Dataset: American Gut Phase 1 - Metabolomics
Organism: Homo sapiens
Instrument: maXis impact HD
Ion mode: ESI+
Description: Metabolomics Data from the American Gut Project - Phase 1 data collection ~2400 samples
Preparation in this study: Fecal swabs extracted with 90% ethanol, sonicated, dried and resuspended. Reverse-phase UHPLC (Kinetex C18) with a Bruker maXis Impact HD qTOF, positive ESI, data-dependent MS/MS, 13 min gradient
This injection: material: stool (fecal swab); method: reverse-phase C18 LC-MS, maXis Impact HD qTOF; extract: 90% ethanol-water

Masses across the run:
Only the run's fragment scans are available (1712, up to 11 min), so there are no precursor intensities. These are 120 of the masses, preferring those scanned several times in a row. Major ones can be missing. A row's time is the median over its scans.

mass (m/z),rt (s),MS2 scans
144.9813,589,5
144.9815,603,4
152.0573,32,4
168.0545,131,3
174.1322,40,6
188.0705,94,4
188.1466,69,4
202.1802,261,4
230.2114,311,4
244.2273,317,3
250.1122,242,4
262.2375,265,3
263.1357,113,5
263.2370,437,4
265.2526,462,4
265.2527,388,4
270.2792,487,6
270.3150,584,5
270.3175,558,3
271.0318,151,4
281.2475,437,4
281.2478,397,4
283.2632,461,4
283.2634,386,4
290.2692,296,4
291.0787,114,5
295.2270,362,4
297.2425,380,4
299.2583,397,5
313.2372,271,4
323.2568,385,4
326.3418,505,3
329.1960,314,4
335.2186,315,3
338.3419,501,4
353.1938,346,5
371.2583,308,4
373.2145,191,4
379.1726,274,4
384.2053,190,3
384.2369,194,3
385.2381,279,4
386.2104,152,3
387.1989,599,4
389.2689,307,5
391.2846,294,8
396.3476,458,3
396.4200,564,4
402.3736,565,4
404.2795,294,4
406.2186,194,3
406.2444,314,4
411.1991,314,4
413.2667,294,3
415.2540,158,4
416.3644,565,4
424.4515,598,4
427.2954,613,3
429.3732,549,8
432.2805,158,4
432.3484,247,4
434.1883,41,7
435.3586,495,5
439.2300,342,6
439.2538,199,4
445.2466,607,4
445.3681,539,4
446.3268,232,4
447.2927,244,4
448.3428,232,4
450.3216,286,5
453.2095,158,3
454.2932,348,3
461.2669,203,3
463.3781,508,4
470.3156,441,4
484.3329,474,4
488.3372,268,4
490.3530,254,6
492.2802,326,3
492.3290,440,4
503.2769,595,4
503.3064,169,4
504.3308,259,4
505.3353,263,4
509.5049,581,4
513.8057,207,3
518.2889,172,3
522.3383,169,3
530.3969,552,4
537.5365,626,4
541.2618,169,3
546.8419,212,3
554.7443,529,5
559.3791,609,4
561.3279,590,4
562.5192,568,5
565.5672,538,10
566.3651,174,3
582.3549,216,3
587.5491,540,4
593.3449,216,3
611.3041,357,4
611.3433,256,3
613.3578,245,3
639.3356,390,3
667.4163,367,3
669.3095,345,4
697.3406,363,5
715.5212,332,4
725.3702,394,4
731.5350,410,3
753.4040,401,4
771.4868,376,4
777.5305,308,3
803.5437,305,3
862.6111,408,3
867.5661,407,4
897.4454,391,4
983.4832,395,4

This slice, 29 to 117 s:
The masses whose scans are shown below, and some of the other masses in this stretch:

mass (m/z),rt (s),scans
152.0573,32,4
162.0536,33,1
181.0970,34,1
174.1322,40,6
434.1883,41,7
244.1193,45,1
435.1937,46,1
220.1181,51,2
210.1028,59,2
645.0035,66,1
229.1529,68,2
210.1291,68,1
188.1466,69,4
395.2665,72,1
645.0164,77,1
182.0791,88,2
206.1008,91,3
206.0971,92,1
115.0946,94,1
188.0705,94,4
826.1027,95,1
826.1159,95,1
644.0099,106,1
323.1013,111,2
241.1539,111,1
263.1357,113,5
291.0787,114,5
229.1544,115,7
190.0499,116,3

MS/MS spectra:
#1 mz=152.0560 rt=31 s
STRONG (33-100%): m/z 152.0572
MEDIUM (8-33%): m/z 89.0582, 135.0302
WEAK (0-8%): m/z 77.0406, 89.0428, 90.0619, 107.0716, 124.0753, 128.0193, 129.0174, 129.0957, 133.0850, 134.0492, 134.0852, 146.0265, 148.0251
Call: No confident formula. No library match.

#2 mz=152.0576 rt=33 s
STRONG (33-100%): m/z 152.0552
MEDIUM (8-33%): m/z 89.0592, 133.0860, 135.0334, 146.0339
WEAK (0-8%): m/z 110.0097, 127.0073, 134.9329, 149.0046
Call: Mass differences fit C3H6 to 110.0097. Small ions: 89.0592 C4H9O2+. Possible markers: 89.0592 (polyethylene glycol unit). No confident formula. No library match.

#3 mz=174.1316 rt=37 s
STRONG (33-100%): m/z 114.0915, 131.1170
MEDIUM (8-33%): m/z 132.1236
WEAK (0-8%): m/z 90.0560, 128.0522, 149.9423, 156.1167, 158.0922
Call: No confident formula. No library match.

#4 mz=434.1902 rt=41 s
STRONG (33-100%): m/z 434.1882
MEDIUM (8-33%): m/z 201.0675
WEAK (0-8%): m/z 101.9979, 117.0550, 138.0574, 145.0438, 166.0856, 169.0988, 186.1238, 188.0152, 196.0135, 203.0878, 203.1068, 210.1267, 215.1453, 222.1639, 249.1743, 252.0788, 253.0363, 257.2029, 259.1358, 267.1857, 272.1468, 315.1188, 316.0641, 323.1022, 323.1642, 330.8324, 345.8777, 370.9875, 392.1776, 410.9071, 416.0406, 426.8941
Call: Mass differences fit C2H2O to 392.1776. Small ions: 166.0856 C9H12NO2+. No confident formula. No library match.

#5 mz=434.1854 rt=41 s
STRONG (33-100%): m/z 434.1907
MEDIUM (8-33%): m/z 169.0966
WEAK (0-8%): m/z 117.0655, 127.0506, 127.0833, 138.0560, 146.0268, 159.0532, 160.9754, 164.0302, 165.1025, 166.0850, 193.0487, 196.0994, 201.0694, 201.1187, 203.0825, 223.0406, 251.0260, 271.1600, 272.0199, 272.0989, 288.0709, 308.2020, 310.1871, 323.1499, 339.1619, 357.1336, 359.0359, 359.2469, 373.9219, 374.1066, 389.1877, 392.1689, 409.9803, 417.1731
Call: Small ions: 169.0966 C8H13N2O2+, 117.0655 C4H9N2O2+. No confident formula. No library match.

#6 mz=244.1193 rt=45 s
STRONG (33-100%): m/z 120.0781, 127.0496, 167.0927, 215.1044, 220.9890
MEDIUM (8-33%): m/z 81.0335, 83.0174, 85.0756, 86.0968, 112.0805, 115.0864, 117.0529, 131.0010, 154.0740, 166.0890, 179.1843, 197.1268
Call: Small ions: 115.0864 C5H11N2O+, 85.0756 C4H9N2+, 81.0335 C5H5O+. No confident formula. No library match.

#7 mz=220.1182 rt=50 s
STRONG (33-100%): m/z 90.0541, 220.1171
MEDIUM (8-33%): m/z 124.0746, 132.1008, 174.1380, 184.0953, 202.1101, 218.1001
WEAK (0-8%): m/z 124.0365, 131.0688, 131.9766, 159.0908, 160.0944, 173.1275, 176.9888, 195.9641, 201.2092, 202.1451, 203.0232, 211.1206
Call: Tentatively pantothenic acid, CC(C)(CO)C(O)C(=O)NCCC(=O)O or a related isomer (C9H17NO5, [M+H]+). (p = 0.55).
Assigned peaks: 220.1171: C9H18NO5+ precursor; 184.0953: C9H14NO3+ (loss of 2 H2O); 132.1008: C6H14NO2+ (loss of C3H4O3); 124.0746: C7H10NO+; 90.0541: C3H8NO2+
Ranked candidates for C9H17NO5 [M+H]+: pantothenic acid, CC(C)(CO)C(O)C(=O)NCCC(=O)O 33%; none of these 67%

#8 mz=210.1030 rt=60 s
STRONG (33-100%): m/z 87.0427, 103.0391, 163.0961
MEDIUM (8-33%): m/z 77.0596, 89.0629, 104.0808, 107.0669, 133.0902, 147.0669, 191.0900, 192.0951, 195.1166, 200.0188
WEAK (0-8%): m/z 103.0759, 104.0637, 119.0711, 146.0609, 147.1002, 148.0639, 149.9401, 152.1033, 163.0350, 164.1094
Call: No confident formula. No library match.

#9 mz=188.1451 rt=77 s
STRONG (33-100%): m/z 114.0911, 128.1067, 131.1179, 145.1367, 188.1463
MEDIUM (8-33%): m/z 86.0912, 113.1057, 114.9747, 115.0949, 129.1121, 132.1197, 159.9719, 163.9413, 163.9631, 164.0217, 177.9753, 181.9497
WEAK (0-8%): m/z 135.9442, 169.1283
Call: No confident formula. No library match.

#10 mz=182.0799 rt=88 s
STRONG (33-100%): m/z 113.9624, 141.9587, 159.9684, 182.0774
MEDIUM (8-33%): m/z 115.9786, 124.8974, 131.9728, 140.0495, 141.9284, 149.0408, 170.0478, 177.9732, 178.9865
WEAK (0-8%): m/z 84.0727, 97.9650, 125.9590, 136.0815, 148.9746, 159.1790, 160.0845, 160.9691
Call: Reads as inorganic or metal-containing ion. (p = 0.80)

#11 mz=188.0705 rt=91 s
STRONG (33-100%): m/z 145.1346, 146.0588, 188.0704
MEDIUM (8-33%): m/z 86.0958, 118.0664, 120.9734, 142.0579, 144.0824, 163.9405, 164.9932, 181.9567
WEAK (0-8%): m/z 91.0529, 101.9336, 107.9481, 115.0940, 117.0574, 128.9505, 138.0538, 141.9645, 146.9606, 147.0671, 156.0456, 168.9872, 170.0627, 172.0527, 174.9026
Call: Best ion formula, uncertain: C11H10NO2+.

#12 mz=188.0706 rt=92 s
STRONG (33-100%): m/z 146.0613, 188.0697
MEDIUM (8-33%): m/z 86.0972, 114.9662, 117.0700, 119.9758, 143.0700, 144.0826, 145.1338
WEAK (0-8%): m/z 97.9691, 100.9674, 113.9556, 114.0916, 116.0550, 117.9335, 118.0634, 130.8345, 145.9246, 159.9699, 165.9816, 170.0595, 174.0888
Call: The ion is C11H10NO2+.

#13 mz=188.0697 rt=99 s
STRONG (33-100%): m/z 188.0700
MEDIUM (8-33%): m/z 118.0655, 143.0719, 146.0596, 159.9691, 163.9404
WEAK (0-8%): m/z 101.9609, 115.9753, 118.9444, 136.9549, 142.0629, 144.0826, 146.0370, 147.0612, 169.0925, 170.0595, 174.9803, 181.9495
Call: Mass differences fit H2O to 170.0595, C2H2O to 146.0596, CH2O2 to 142.0629. No confident formula. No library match.

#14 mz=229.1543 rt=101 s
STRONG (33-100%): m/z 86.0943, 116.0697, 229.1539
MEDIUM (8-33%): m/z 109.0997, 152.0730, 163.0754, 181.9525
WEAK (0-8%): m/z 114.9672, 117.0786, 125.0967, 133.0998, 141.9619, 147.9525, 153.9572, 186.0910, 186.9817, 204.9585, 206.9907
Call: Ion C11H21N2O3+, likely [M+H]+ of C11H20N2O3; structure open. (p = 0.93). Class: Carboxylic acids and derivatives. A better scan would help confirm this.
Assigned peaks: 229.1539: C11H21N2O3+ precursor; 133.0998: C10H13+; 116.0697: C5H10NO2+
Ranked candidates for C11H20N2O3 [M+H]+: H-Ile-Pro-OH, CCC(C)C(N)C(=O)N1CCCC1C(=O)O 9%; Leucylproline, CC(C)CC(N)C(=O)N1CCCC1C(=O)O 7%; none of these 84%

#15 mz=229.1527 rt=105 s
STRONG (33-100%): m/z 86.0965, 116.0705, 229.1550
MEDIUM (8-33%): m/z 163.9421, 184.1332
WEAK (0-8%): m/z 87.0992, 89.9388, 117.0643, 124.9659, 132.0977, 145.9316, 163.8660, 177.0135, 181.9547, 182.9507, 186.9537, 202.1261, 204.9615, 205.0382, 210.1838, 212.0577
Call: Small ions: 116.0705 C5H10NO2+, 86.0965 C5H12N+. Possible markers: 86.0965 (leucine or isoleucine immonium). No confident formula. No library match.

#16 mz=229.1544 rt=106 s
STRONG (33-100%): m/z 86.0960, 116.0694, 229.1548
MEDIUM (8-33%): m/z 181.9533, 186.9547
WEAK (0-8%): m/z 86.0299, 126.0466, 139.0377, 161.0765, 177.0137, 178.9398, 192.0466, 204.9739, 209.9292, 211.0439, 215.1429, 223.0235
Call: Ion C11H21N2O3+, likely [M+H]+ of C11H20N2O3; structure open. (p = 0.87). Class: Carboxylic acids and derivatives. A better scan would help confirm this.
Assigned peaks: 229.1548: C11H21N2O3+ precursor; 116.0694: C5H10NO2+; 86.0960: C5H12N+
Ranked candidates for C11H20N2O3 [M+H]+: H-Ile-Pro-OH, CCC(C)C(N)C(=O)N1CCCC1C(=O)O 6%; Leucylproline, CC(C)CC(N)C(=O)N1CCCC1C(=O)O 5%; none of these 89%

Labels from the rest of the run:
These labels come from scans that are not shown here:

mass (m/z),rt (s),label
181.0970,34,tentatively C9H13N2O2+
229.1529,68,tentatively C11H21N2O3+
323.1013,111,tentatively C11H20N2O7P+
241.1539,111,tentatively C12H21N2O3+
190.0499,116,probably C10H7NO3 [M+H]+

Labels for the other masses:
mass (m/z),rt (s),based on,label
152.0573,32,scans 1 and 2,no label
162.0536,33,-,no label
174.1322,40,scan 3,no label
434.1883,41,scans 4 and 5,no label
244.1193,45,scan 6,no label
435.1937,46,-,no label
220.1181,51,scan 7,"tentatively pantothenic acid or an isomer, C9H17NO5 [M+H]+"
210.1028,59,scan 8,no label
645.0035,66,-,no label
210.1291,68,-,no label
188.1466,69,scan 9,no label
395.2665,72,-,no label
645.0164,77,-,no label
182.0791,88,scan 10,probably an inorganic or metal-containing ion
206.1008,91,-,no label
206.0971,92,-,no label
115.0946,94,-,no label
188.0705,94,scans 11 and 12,tentatively C11H10NO2+
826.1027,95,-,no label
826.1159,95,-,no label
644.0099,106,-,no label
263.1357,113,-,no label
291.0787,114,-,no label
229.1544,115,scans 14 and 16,probably C11H20N2O3 [M+H]+